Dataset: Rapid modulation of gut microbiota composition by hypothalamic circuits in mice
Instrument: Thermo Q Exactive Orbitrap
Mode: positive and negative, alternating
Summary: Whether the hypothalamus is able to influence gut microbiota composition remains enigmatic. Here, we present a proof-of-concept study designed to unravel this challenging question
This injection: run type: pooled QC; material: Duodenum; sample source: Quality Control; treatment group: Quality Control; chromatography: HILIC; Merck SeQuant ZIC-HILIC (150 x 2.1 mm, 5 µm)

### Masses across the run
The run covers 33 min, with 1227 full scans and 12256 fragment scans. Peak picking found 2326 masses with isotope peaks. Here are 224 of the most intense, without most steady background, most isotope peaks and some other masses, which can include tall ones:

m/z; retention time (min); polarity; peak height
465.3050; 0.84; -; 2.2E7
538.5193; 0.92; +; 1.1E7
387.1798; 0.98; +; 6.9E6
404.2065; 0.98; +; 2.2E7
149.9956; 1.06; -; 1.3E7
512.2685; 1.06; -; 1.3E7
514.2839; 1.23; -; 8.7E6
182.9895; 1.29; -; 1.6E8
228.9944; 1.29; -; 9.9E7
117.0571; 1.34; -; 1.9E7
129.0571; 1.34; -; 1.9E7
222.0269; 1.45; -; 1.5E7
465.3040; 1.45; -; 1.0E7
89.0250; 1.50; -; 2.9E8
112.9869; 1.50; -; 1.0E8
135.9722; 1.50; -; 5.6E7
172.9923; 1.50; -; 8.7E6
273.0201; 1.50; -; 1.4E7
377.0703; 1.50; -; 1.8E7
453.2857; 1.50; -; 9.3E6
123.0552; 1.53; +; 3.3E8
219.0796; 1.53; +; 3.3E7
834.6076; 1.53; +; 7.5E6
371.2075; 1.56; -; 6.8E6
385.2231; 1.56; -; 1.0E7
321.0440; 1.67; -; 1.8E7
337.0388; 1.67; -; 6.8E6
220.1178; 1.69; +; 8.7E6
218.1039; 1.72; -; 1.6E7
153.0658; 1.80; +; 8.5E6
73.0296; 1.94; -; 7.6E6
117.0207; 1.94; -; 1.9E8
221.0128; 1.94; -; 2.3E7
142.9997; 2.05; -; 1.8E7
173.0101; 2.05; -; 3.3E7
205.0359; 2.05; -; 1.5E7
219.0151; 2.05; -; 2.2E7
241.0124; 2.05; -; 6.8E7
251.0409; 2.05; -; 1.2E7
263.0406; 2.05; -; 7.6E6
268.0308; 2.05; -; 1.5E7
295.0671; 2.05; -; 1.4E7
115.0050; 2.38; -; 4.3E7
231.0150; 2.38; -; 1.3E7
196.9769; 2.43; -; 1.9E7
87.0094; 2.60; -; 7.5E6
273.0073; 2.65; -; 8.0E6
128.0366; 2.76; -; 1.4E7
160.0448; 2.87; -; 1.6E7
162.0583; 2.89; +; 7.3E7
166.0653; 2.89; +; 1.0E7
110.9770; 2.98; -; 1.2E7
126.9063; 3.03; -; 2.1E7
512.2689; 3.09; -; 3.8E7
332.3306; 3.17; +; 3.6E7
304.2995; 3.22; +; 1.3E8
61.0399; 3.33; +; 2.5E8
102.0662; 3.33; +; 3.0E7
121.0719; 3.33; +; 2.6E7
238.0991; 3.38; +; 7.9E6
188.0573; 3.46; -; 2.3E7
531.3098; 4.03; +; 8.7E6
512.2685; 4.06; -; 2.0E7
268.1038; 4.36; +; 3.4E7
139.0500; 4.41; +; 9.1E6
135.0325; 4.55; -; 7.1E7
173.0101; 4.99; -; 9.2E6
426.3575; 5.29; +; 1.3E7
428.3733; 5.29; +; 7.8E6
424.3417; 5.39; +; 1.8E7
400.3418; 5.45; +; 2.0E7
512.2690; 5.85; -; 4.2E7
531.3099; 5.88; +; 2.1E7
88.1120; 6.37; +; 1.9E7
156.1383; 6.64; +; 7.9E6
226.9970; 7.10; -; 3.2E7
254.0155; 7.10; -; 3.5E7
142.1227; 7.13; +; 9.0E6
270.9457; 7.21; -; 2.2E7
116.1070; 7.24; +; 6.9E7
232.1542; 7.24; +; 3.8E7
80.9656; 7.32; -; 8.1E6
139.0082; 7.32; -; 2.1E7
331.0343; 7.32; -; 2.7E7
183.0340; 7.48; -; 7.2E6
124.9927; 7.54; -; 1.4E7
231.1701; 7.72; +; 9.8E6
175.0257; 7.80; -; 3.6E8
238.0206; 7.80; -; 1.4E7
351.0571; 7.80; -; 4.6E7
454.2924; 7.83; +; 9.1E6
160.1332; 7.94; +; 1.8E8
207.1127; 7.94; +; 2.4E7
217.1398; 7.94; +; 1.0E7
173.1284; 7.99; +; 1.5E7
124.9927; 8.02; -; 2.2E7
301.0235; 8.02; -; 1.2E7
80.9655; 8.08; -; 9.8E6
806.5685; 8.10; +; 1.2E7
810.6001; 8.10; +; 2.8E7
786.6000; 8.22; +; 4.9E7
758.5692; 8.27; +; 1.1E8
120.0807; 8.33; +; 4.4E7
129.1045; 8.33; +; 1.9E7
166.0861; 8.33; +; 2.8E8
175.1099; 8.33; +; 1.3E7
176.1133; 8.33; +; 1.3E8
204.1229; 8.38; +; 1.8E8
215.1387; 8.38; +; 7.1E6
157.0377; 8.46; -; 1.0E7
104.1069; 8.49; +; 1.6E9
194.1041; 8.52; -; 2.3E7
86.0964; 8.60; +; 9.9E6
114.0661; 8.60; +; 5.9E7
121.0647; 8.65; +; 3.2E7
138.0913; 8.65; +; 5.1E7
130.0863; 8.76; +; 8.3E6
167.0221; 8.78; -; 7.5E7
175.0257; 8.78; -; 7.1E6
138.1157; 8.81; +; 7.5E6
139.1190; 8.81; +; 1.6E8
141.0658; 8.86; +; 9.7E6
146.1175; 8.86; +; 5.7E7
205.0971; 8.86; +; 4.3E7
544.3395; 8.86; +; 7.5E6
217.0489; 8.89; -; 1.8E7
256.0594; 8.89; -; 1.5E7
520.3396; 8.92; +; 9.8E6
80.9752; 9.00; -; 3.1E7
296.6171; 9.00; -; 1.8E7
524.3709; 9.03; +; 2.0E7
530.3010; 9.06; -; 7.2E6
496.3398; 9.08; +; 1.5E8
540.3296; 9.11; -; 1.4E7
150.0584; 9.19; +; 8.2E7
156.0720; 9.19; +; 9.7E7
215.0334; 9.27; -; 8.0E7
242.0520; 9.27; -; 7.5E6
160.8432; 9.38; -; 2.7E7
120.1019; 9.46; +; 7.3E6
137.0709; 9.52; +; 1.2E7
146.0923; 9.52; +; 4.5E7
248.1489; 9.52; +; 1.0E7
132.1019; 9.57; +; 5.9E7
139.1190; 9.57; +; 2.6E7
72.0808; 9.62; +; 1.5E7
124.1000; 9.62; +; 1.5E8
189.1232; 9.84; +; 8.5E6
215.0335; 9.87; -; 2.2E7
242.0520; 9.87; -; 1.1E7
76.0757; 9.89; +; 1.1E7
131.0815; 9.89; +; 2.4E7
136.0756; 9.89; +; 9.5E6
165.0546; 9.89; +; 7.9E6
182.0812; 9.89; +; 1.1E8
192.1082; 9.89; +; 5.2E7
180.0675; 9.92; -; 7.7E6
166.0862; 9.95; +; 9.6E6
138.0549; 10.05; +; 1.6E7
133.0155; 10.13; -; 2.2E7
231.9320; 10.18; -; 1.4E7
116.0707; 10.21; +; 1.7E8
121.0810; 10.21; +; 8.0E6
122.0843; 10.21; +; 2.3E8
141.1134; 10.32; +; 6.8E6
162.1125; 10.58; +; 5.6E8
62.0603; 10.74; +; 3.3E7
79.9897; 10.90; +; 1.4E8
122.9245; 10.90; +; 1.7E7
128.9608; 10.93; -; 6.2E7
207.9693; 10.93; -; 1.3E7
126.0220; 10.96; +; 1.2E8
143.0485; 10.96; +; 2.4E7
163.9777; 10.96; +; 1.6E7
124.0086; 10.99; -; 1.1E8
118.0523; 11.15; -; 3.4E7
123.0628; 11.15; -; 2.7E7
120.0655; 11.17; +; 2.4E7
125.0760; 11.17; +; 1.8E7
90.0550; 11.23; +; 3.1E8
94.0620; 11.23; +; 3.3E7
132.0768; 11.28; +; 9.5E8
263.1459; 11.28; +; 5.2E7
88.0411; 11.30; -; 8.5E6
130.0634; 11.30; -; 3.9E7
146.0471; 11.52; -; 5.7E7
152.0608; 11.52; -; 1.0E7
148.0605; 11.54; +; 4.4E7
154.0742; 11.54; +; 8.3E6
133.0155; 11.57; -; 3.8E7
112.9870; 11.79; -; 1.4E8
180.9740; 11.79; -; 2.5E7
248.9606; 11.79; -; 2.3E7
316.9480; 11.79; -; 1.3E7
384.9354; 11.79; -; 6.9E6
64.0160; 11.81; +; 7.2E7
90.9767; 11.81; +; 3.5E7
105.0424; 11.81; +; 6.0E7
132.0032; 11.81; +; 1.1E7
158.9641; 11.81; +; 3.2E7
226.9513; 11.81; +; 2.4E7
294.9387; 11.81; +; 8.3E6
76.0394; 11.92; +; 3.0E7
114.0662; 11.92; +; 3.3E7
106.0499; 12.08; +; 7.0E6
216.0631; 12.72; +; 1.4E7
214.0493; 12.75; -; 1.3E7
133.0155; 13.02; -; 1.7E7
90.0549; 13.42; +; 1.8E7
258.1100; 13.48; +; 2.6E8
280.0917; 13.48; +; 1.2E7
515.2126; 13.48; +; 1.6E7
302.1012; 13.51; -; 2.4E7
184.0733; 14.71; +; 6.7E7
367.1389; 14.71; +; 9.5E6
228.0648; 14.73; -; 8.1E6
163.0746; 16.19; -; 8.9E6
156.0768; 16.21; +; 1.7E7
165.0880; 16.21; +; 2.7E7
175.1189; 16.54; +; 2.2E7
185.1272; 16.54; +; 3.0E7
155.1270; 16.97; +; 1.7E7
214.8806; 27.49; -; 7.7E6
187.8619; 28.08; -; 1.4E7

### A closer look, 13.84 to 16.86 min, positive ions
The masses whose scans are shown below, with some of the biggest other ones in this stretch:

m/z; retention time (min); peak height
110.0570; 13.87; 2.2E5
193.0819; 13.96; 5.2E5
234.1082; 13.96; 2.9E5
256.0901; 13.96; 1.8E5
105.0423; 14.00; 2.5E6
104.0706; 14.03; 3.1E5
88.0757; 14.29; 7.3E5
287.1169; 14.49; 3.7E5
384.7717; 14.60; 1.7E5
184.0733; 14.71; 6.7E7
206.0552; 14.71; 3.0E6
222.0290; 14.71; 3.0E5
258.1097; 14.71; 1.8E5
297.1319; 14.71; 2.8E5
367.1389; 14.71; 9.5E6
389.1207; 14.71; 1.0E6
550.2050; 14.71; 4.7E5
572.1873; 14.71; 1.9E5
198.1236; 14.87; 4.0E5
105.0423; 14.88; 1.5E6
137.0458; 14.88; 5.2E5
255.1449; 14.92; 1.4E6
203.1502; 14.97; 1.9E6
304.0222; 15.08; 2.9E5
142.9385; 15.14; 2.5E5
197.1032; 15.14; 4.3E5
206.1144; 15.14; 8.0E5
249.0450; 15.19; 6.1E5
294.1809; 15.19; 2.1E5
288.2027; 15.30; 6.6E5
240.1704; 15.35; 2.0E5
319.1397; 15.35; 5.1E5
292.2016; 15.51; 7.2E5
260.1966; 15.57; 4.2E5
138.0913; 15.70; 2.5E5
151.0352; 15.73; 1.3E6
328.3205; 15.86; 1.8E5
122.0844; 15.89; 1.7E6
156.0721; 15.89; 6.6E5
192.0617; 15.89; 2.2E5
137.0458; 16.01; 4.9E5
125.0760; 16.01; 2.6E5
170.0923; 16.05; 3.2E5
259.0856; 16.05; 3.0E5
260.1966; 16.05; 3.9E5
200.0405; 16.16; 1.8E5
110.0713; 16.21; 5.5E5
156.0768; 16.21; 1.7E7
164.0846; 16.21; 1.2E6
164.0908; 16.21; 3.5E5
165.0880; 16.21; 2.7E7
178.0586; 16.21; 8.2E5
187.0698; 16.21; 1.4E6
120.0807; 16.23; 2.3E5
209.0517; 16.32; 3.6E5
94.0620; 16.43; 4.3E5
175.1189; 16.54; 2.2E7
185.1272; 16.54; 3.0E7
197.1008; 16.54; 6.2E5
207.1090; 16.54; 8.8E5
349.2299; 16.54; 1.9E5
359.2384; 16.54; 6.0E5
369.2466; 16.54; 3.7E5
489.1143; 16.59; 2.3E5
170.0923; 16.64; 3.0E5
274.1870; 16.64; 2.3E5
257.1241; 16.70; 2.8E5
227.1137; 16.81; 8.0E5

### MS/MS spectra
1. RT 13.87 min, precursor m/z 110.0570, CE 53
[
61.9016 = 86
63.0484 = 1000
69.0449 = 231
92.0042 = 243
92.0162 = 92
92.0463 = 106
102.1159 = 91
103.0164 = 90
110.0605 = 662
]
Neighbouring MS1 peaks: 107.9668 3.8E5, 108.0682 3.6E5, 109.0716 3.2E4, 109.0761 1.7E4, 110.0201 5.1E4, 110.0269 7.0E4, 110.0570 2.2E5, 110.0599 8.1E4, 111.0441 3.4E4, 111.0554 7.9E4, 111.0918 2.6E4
No formula scored well. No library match. The spectrum may be mixed.

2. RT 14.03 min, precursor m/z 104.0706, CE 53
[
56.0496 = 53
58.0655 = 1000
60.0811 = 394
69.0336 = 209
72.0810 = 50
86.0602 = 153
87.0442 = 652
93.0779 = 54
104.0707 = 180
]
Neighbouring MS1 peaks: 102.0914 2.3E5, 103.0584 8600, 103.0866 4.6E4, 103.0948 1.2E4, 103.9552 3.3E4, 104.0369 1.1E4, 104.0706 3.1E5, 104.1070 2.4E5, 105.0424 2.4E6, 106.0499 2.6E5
Ion C4H10NO2+, likely [M+H]+ of C4H9NO2; structure open. Confidence 0.88.
Annotated peaks:
  m/z 104.0707 precursor
  m/z 87.0442 C4H7O2+ loss of NH3
  m/z 86.0602 C4H8NO+ loss of H2O
  m/z 69.0336 C4H5O+ loss of H2O + NH3
  m/z 60.0811 C3H10N+ loss of CO2
  m/z 58.0655 C3H8N+ loss of CH2O2
  m/z 56.0496 C3H6N+ loss of CH4O2

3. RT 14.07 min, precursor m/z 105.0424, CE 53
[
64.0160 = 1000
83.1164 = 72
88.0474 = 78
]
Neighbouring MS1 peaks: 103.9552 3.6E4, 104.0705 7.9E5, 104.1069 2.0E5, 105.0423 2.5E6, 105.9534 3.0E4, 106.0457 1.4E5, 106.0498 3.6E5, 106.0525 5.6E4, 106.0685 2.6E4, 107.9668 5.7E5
The ion is C4H6N2Na+. Another ion of the same compound would help confirm this. Confidence 0.98.
Annotated peaks:
  m/z 64.0160 C2H3NNa+ loss of C2H3N

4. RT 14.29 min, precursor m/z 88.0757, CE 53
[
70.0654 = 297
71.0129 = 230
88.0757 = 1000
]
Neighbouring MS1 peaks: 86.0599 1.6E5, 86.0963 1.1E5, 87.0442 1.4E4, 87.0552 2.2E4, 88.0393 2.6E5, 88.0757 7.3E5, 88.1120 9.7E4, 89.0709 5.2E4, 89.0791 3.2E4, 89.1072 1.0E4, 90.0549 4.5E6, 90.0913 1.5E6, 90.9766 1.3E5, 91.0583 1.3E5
Ion C4H10NO+, likely [M+H]+ of C4H9NO; structure open. Confidence 0.93.
Candidates for C4H9NO [M+H]+, with the chance of each:
  2-(1-Aziridinyl)ethanol, OCCN1CC1, p=0.15
  pyrrolidin-3-ol, OC1CCNC1, p=0.06
  Morpholine, C1COCCN1, p=0.06
  3-aminobutan-2-one, CC(=O)C(C)N, p=0.04
  something else, p=0.69
Annotated peaks:
  m/z 88.0757 precursor
  m/z 70.0654 C4H8N+ loss of H2O

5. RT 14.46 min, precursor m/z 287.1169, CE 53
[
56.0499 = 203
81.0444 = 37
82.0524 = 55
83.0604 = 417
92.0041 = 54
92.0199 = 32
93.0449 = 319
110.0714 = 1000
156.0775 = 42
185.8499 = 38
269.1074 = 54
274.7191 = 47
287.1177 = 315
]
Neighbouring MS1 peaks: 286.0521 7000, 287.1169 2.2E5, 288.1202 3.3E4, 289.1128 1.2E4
Ion C11H19N4O3S+, likely [M+H]+ of C11H18N4O3S; structure open. Confidence 0.96. Likely class: Carboxylic acids and derivatives.
Annotated peaks:
  m/z 287.1177 precursor
  m/z 269.1074 C11H17N4O2S+ loss of H2O
  m/z 156.0775 C6H10N3O2+ loss of C5H9NOS
  m/z 110.0714 C5H8N3+ loss of C6H11NO3S
  m/z 93.0449 C5H5N2+ loss of C6H14N2O3S
  m/z 83.0604 C4H7N2+
  m/z 56.0499 C3H6N+

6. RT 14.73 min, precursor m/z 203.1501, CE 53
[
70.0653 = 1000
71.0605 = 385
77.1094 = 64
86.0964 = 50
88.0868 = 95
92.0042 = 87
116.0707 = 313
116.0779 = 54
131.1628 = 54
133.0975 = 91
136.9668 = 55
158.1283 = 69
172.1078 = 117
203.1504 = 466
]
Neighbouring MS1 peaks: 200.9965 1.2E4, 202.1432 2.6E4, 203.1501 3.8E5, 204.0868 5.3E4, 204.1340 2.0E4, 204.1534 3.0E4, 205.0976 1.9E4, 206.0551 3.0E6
C8H18N4O2, seen as [M+H]+. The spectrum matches Symmetric dimethylarginine, CN=C(NC)NCCCC(N)C(=O)O (MSI level 2). Alternative with the same formula: N,N-dimethylarginine (CN(C)C(=N)NCCCC(N)C(=O)O).
Annotated peaks:
  m/z 203.1504 precursor
  m/z 172.1078 C7H14N3O2+ loss of CH5N
  m/z 158.1283 C7H16N3O+ loss of CH3NO
  m/z 133.0975 C5H13N2O2+ loss of C3H6N2
  m/z 116.0707 C5H10NO2+ loss of C3H9N3
  m/z 88.0868 C3H10N3+ loss of C5H9NO2
  m/z 71.0605 C3H7N2+ loss of C5H12N2O2
  m/z 70.0653 C4H8N+ loss of C4H11N3O2

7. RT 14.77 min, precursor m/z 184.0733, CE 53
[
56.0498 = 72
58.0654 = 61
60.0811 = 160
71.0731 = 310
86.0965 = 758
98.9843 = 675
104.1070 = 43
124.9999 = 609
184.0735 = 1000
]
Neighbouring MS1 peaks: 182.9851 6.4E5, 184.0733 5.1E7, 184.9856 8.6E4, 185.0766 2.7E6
The ion is C5H15NO4P+. Confidence 1.00.
Annotated peaks:
  m/z 184.0735 precursor
  m/z 124.9999 C2H6O4P+ loss of C3H9N
  m/z 104.1070 C5H14NO+ loss of HPO3
  m/z 98.9843 H4O4P+ loss of C5H11N
  m/z 86.0965 C5H12N+ loss of H3PO4
  m/z 60.0811 C3H10N+ loss of C2H5O4P
  m/z 58.0654 C3H8N+ loss of C2H7O4P
  m/z 56.0498 C3H6N+

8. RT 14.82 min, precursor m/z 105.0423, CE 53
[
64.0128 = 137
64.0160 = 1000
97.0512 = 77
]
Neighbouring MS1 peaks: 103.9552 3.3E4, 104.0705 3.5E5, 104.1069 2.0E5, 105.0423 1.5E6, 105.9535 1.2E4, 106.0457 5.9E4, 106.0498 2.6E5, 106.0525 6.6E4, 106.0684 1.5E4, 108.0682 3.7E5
The ion is C4H6N2Na+. Another ion of the same compound would help confirm this. Confidence 0.98.
Annotated peaks:
  m/z 64.0160 C2H3NNa+ loss of C2H3N

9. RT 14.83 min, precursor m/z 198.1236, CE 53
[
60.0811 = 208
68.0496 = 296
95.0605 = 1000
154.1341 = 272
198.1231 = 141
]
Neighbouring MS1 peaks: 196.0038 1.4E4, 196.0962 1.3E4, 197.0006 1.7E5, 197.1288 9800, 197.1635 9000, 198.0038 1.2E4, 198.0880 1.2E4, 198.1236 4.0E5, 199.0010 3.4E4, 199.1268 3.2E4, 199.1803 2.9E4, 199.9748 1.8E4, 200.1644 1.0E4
The ion is C9H16N3O2+. Confidence 1.00. Likely class: Carboxylic acids and derivatives.
Annotated peaks:
  m/z 198.1231 precursor
  m/z 154.1341 C8H16N3+ loss of CO2
  m/z 95.0605 C5H7N2+ loss of C4H9NO2
  m/z 68.0496 C4H6N+ loss of C5H10N2O2
  m/z 60.0811 C3H10N+ loss of C6H6N2O2

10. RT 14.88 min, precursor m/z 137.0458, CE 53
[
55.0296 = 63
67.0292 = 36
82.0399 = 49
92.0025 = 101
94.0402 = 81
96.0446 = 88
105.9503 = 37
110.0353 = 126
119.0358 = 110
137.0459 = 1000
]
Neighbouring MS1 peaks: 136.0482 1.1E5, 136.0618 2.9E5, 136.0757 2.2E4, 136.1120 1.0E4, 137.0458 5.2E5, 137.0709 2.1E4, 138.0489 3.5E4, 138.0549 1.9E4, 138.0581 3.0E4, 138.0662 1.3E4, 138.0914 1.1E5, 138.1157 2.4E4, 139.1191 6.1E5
[M+H]+ of C5H4N4O, probably Hypoxanthine, Oc1ncnc2nc[nH]c12. Confidence 0.78. Likely class: Imidazopyrimidines.
Candidates for C5H4N4O [M+H]+, with the chance of each:
  Hypoxanthine, Oc1ncnc2nc[nH]c12, p=0.78
  Allopurinol, Oc1ncnc2n[nH]cc12, p=0.05
  something else, p=0.17
Annotated peaks:
  m/z 137.0459 precursor
  m/z 119.0358 C5H3N4+ loss of H2O
  m/z 110.0353 C4H4N3O+ loss of HCN
  m/z 94.0402 C4H4N3+ loss of HNCO
  m/z 82.0399 C3H4N3+ loss of C2HNO
  m/z 67.0292 C3H3N2+ loss of C2H2N2O
  m/z 55.0296 C2H3N2+ loss of C3H2N2O

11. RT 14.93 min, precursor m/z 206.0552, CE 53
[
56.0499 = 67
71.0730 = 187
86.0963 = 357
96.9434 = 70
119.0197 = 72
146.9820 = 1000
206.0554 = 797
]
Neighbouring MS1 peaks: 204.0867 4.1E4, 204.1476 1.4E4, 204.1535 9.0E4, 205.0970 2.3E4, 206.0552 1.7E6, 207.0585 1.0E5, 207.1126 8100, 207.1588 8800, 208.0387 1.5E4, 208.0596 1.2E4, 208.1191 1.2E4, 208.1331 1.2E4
Elutes with scan 7, and the two masses fit one molecule, C5H14NO4P, as [M+H]+ there and [M+Na]+ here. [M+Na]+ of C5H14NO4P, probably Phosphocholine, C[N+](C)(C)CCOP(=O)([O-])O. Confidence 0.88.
Candidates for C5H14NO4P [M+Na]+, with the chance of each:
  Phosphocholine, C[N+](C)(C)CCOP(=O)([O-])O, p=0.88
  something else, p=0.12
Annotated peaks:
  m/z 206.0554 precursor
  m/z 146.9820 C2H5NaO4P+ loss of C3H9N
  m/z 86.0963 C5H12N+ loss of H2NaO4P
  m/z 56.0499 C3H6N+

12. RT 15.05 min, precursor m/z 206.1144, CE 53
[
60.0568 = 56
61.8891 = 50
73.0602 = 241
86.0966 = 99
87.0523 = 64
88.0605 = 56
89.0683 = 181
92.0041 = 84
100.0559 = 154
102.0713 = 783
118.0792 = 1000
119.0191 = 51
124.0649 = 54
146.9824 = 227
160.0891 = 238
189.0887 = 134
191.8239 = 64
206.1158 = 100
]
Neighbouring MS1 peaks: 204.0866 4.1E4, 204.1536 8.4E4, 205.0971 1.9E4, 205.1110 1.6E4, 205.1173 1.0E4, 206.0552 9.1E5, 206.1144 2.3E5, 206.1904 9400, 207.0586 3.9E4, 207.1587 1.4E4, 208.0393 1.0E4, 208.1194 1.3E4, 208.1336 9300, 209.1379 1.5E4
No formula scored well. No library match. The spectrum may be mixed.

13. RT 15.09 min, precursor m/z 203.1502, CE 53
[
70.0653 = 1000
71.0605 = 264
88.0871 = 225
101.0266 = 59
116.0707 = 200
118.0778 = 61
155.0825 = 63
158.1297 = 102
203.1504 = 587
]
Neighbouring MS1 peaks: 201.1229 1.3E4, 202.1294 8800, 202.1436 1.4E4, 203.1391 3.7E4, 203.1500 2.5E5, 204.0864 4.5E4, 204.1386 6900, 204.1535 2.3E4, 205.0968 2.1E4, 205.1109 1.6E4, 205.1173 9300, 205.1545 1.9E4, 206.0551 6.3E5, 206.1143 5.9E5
Ion C8H19N4O2+, likely [M+H]+ of C8H18N4O2; structure open. Confidence 0.96. Likely class: Carboxylic acids and derivatives.
Annotated peaks:
  m/z 203.1504 precursor
  m/z 158.1297 C7H16N3O+ loss of CH3NO
  m/z 116.0707 C5H10NO2+ loss of C3H9N3
  m/z 88.0871 C3H10N3+ loss of C5H9NO2
  m/z 71.0605 C3H7N2+ loss of C5H12N2O2
  m/z 70.0653 C4H8N+ loss of C4H11N3O2

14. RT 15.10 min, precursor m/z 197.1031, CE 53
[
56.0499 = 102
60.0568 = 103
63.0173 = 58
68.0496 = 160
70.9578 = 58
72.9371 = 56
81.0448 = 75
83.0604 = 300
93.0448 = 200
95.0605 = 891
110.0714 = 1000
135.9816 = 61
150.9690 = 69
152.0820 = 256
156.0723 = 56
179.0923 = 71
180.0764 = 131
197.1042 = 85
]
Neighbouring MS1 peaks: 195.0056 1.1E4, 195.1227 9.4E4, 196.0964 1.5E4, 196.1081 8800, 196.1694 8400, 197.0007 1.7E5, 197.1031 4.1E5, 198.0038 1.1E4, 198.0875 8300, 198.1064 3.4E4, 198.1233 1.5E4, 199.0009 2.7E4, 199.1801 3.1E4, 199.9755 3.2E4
Ion C8H13N4O2+, likely [M+H]+ of C8H12N4O2; structure open. Confidence 0.89. Likely class: Carboxylic acids and derivatives.
Candidates for C8H12N4O2 [M+H]+, with the chance of each:
  2-acetamido-3-(1H-imidazol-5-yl)propanamide, CC(=O)NC(Cc1cnc[nH]1)C(N)=O, p=0.43
  N-acetyl-2-amino-3-(1H-imidazol-5-yl)propanamide, CC(=O)NC(=O)C(N)Cc1cnc[nH]1, p=0.32
  something else, p=0.25
Annotated peaks:
  m/z 197.1042 precursor
  m/z 180.0764 C8H10N3O2+ loss of NH3
  m/z 179.0923 C8H11N4O+ loss of H2O
  m/z 152.0820 C7H10N3O+ loss of CH3NO
  m/z 110.0714 C5H8N3+ loss of C3H5NO2
  m/z 95.0605 C5H7N2+ loss of C3H6N2O2
  m/z 93.0448 C5H5N2+ loss of C3H8N2O2
  m/z 83.0604 C4H7N2+ loss of C4H6N2O2
  m/z 81.0448 C4H5N2+ loss of C4H8N2O2
  m/z 68.0496 C4H6N+ loss of C4H7N3O2
  m/z 56.0499 C3H6N+ loss of C5H7N3O2

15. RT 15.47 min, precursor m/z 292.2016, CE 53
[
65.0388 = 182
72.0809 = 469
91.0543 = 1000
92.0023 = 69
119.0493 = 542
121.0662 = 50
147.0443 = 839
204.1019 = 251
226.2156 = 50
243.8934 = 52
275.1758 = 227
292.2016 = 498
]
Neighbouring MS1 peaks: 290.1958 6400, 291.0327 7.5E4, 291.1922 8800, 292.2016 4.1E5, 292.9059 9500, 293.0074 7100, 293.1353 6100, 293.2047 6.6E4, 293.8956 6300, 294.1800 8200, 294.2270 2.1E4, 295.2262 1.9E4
Ion C16H26N3O2+, likely [M+H]+ of C16H25N3O2; structure open. Confidence 0.93.
Candidates for C16H25N3O2 [M+H]+, with the chance of each:
  NCCCCNCCCNC(=O)C=Cc1ccc(O)cc1 (in silico), p=0.19
  p-Coumaroyl spermidine, NCCCNCCCCNC(=O)C=Cc1ccc(O)cc1, p=0.13
  something else, p=0.68
Annotated peaks:
  m/z 292.2016 precursor
  m/z 275.1758 C16H23N2O2+ loss of NH3
  m/z 204.1019 C12H14NO2+ loss of C4H12N2
  m/z 147.0443 C9H7O2+ loss of C7H19N3
  m/z 119.0493 C8H7O+ loss of C8H19N3O
  m/z 91.0543 C7H7+
  m/z 72.0809 C4H10N+
  m/z 65.0388 C5H5+

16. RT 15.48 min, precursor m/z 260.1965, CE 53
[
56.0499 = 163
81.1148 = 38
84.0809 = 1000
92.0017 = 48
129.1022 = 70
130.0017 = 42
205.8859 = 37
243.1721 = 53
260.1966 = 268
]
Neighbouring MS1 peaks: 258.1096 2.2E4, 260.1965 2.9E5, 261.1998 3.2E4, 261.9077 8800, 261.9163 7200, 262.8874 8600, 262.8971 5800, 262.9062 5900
Ion C12H26N3O3+, likely [M+H]+ of C12H25N3O3; structure open. Confidence 0.97. Likely class: Carboxylic acids and derivatives.
Annotated peaks:
  m/z 260.1966 precursor
  m/z 129.1022 C6H13N2O+ loss of C6H13NO2
  m/z 84.0809 C5H10N+ loss of C7H16N2O3
  m/z 56.0499 C3H6N+

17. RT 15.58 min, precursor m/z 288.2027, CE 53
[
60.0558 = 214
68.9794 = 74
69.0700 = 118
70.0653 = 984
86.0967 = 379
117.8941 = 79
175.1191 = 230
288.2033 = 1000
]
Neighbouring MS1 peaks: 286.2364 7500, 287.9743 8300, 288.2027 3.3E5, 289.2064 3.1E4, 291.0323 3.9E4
Ion C12H26N5O3+, likely [M+H]+ of C12H25N5O3; structure open. Confidence 0.99. Likely class: Carboxylic acids and derivatives.
Annotated peaks:
  m/z 288.2033 precursor
  m/z 175.1191 C6H15N4O2+ loss of C6H11NO
  m/z 86.0967 C5H12N+
  m/z 70.0653 C4H8N+
  m/z 69.0700 C5H9+

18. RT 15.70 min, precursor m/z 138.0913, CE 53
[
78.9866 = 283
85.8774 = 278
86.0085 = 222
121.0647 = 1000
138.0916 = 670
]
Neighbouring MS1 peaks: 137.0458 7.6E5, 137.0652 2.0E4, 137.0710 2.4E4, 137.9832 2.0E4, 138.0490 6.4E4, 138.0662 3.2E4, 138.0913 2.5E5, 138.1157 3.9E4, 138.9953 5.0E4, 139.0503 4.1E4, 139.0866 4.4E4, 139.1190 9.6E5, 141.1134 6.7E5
The ion is C8H12NO+. Confidence 1.00.
Annotated peaks:
  m/z 138.0916 precursor
  m/z 121.0647 C8H9O+ loss of NH3

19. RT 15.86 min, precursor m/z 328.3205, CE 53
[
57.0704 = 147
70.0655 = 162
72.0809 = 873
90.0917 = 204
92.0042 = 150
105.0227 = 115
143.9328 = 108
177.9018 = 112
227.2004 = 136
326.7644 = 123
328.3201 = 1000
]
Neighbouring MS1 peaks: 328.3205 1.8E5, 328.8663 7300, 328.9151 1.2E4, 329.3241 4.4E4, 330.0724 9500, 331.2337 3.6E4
Tentative composition C20H42NO2+. Confidence 0.63.
Candidates for C20H41NO2 [M+H]+, with the chance of each:
  1-(dimethylamino)ethyl hexadecanoate, CCCCCCCCCCCCCCCC(=O)OC(C)N(C)C, p=0.12
  2-(dimethylamino)ethyl hexadecanoate, CCCCCCCCCCCCCCCC(=O)OCCN(C)C, p=0.07
  something else, p=0.81
Annotated peaks:
  m/z 328.3201 precursor
  m/z 227.2004 C14H27O2+ loss of C6H15N
  m/z 90.0917 C4H12NO+
  m/z 72.0809 C4H10N+
  m/z 70.0655 C4H8N+
  m/z 57.0704 C4H9+

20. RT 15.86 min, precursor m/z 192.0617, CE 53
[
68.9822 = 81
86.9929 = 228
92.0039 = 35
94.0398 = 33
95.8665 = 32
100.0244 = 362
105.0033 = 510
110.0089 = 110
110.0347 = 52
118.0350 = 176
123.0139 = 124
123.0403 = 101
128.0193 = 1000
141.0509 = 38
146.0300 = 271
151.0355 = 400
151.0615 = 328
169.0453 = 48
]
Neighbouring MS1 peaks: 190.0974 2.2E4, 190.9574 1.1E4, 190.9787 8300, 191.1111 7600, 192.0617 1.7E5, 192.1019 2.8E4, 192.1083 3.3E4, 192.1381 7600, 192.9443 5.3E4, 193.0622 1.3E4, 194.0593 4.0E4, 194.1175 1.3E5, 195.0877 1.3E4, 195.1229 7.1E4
No formula scored well. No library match.

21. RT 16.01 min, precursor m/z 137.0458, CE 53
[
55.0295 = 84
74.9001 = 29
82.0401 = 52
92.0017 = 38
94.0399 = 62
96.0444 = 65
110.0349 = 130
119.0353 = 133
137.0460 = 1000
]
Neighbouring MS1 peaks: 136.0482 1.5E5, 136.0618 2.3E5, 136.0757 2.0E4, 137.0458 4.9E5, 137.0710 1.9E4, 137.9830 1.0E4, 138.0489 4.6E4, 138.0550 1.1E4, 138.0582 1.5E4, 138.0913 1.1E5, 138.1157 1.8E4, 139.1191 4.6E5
[M+H]+ of Hypoxanthine (C5H4N4O); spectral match. O=c1[nH]cnc2[nH]cnc12. (Organoheterocyclic compounds / Imidazopyrimidines).
Annotated peaks:
  m/z 137.0460 precursor
  m/z 119.0353 C5H3N4+ loss of H2O
  m/z 110.0349 C4H4N3O+ loss of HCN
  m/z 94.0399 C4H4N3+ loss of HNCO
  m/z 82.0401 C3H4N3+ loss of C2HNO
  m/z 55.0295 C2H3N2+ loss of C3H2N2O

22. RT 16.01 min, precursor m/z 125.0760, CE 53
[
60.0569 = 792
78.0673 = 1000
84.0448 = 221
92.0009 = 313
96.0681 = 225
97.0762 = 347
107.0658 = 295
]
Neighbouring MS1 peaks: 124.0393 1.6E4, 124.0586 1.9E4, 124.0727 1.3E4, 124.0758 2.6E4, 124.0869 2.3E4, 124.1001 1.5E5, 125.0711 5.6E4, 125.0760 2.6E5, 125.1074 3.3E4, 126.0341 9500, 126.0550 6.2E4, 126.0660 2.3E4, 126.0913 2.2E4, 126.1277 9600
Precursor loses H2O to 107.0658. No formula scored well. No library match.

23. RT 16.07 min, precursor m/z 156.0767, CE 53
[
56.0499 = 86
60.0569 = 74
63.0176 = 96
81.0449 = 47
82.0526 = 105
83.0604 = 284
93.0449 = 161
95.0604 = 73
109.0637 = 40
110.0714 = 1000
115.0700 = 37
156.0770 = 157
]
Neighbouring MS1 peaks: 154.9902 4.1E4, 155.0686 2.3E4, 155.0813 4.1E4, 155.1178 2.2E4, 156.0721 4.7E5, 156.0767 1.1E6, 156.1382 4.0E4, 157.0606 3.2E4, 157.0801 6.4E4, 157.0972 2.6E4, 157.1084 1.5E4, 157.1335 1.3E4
C6H9N3O2, seen as [M+H]+. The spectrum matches histidine, NC(Cc1c[nH]cn1)C(=O)O (MSI level 2). Isomers are not excluded.
Annotated peaks:
  m/z 156.0770 precursor
  m/z 110.0714 C5H8N3+ histidine immonium
  m/z 95.0604 C5H7N2+ loss of CH3NO2
  m/z 93.0449 C5H5N2+ loss of CH5NO2
  m/z 83.0604 C4H7N2+ (*Cc1c[nH]cn1)
  m/z 81.0449 C4H5N2+ (*Cc1c[nH]cn1)
  m/z 56.0499 C3H6N+ loss of C3H4N2O2

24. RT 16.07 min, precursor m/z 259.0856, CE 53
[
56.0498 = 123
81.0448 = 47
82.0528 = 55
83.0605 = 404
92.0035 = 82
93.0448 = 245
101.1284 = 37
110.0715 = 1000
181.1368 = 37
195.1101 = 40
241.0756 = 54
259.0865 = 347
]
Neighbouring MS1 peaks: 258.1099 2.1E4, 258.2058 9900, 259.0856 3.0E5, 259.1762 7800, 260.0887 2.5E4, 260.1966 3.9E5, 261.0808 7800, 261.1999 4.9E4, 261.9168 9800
Ion C9H15N4O3S+, likely [M+H]+ of C9H14N4O3S; structure open. Confidence 1.00. Likely class: Carboxylic acids and derivatives.
Candidates for C9H14N4O3S [M+H]+, with the chance of each:
  Histidinyl-Cysteine, NC(Cc1c[nH]cn1)C(=O)NC(CS)C(=O)O, p=0.25
  something else, p=0.75
Annotated peaks:
  m/z 259.0865 precursor
  m/z 241.0756 C9H13N4O2S+ loss of H2O
  m/z 110.0715 C5H8N3+ loss of C4H7NO3S
  m/z 93.0448 C5H5N2+ loss of C4H10N2O3S
  m/z 83.0605 C4H7N2+ loss of C5H8N2O3S
  m/z 81.0448 C4H5N2+ loss of C5H10N2O3S
  m/z 56.0498 C3H6N+

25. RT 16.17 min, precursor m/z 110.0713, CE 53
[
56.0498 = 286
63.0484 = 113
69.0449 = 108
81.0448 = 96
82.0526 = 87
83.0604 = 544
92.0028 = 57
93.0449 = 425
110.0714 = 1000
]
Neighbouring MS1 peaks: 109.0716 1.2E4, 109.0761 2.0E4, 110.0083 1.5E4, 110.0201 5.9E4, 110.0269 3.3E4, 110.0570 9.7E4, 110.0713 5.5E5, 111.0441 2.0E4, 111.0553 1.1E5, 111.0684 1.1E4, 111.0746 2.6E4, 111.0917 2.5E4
The ion is C5H8N3+. Confidence 1.00.
Annotated peaks:
  m/z 110.0714 precursor
  m/z 93.0449 C5H5N2+ loss of NH3
  m/z 83.0604 C4H7N2+ loss of HCN
  m/z 81.0448 C4H5N2+ loss of CH3N
  m/z 69.0449 C3H5N2+ loss of C2H3N
  m/z 56.0498 C3H6N+ loss of C2H2N2

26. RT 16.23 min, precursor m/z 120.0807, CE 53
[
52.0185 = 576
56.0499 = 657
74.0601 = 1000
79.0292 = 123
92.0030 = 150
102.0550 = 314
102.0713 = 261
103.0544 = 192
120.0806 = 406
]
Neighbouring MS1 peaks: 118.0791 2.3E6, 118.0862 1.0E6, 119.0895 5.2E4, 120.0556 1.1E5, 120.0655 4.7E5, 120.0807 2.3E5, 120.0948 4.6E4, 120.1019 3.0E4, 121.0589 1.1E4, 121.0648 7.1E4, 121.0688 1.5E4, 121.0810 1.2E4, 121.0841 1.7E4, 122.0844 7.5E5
The ion is C8H10N+. Another ion of the same compound would help confirm this. The spectrum may be mixed.

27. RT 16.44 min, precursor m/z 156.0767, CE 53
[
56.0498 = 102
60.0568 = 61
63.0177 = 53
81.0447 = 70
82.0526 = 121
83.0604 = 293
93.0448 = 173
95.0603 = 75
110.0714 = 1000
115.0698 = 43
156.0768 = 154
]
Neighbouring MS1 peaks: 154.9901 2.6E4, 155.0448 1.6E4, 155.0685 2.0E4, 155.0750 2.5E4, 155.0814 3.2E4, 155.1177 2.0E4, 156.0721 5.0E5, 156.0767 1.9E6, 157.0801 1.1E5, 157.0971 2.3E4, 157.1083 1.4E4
histidine, C6H9N3O2, [M+H]+, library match (level 2). SMILES NC(Cc1c[nH]cn1)C(=O)O. (Organic acids and derivatives / Carboxylic acids and derivatives).
Annotated peaks:
  m/z 156.0768 precursor
  m/z 110.0714 C5H8N3+ histidine immonium
  m/z 95.0603 C5H7N2+ loss of CH3NO2
  m/z 93.0448 C5H5N2+ loss of CH5NO2
  m/z 83.0604 C4H7N2+ (*Cc1c[nH]cn1)
  m/z 81.0447 C4H5N2+ (*Cc1c[nH]cn1)
  m/z 56.0498 C3H6N+ loss of C3H4N2O2

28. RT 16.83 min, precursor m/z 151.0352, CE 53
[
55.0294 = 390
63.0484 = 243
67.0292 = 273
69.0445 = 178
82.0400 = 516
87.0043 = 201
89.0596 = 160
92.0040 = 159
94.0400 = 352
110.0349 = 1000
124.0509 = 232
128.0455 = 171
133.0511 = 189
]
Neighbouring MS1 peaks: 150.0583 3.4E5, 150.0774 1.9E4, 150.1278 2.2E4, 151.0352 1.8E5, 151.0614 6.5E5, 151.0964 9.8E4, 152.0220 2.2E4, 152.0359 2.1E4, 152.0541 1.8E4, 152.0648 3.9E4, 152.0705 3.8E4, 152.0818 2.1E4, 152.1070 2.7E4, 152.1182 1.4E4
No formula scored well. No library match. The spectrum may be mixed.

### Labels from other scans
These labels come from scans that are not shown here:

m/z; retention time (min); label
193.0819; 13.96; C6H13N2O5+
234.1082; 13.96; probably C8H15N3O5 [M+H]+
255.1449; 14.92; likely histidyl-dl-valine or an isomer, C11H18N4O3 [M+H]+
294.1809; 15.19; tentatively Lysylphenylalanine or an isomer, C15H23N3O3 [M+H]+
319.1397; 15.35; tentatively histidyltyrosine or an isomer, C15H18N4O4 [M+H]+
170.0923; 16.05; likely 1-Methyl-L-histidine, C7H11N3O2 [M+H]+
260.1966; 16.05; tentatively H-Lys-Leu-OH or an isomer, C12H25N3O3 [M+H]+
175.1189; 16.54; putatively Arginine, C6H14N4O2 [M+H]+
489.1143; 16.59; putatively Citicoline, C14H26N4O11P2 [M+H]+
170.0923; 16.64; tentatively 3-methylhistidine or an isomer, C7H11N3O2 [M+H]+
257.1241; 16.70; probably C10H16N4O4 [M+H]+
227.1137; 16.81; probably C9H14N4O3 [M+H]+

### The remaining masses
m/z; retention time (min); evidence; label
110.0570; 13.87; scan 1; unassigned
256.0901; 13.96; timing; probably [M+Na]+ of the molecule that gives 234.1082 (C8H15N3O5)
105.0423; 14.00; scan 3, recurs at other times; probably C4H6N2Na+ (perhaps background, or a peak's tail)
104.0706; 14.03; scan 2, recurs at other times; probably C4H9NO2 [M+H]+ (perhaps background, or a peak's tail)
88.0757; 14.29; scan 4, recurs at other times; probably C4H9NO [M+H]+ (perhaps background, or a peak's tail)
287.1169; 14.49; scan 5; probably C11H18N4O3S [M+H]+
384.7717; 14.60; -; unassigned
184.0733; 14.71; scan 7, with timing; probably [M+H]+ of the molecule that gives 206.0552 (likely Phosphocholine)
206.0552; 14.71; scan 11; likely Phosphocholine, C5H14NO4P [M+Na]+
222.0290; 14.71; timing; probably [M+K]+ of the molecule that gives 206.0552 (likely Phosphocholine)
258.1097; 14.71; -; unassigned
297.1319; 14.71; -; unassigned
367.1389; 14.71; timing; probably [2M+H]+ of the molecule that gives 206.0552 (likely Phosphocholine)
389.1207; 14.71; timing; probably [2M+Na]+ of the molecule that gives 206.0552 (likely Phosphocholine)
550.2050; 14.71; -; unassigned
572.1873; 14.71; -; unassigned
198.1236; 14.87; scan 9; C9H16N3O2+
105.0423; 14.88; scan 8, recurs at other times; probably C4H6N2Na+ (perhaps background, or a peak's tail)
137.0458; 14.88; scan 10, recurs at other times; likely Hypoxanthine, C5H4N4O [M+H]+ (perhaps background, or a peak's tail)
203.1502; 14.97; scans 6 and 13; putatively Symmetric dimethylarginine or an isomer, C8H18N4O2 [M+H]+
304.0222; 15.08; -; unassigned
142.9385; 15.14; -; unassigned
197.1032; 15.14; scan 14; probably C8H12N4O2 [M+H]+
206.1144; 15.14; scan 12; unassigned
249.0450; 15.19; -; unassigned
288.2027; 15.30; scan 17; probably C12H25N5O3 [M+H]+
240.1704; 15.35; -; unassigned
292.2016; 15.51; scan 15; probably C16H25N3O2 [M+H]+
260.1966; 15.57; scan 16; probably C12H25N3O3 [M+H]+
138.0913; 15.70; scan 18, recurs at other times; C8H12NO+ (perhaps background, or a peak's tail)
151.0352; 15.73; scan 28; unassigned
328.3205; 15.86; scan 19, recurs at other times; tentatively C20H42NO2+ (perhaps background, or a peak's tail)
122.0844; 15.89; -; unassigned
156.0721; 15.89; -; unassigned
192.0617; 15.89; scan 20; unassigned
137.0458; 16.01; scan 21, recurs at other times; putatively Hypoxanthine, C5H4N4O [M+H]+ (perhaps background, or a peak's tail)
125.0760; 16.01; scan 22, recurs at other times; unassigned (perhaps background, or a peak's tail)
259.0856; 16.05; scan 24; probably C9H14N4O3S [M+H]+
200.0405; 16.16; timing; probably [M+2Na-H]+ of the molecule that gives 156.0768 (putatively histidine)
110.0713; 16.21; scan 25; C5H8N3+
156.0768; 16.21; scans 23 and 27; putatively histidine, C6H9N3O2 [M+H]+
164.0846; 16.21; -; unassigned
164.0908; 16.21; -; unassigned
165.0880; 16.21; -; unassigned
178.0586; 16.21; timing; probably [M+Na]+ of the molecule that gives 156.0768 (putatively histidine)
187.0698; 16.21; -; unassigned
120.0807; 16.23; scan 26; probably C8H10N+ (the spectrum may be mixed)
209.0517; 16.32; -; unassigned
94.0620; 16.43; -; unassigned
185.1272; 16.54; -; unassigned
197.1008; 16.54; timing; probably [M+Na]+ of the molecule that gives 175.1189 (putatively Arginine)
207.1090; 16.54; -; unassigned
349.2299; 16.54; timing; probably [2M+H]+ of the molecule that gives 175.1189 (putatively Arginine)
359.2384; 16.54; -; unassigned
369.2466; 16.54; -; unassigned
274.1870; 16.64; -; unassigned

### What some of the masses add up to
- At 13.96 min, 2 masses probably come from one molecule, C8H15N3O5: 234.1082 [M+H]+ and 256.0901 [M+Na]+.
- At 14.71 min, 5 masses probably come from one molecule, likely Phosphocholine (C5H14NO4P): 206.0552 [M+Na]+, 184.0733 [M+H]+, 222.0290 [M+K]+, 367.1389 [2M+H]+ and 389.1207 [2M+Na]+.
- At 16.21 min, 3 masses probably come from one molecule, putatively histidine (C6H9N3O2): 156.0768 [M+H]+, 178.0586 [M+Na]+ and 200.0405 [M+2Na-H]+.
- At 16.54 min, 3 masses probably come from one molecule, putatively Arginine (C6H14N4O2): 175.1189 [M+H]+, 197.1008 [M+Na]+ and 349.2299 [2M+H]+.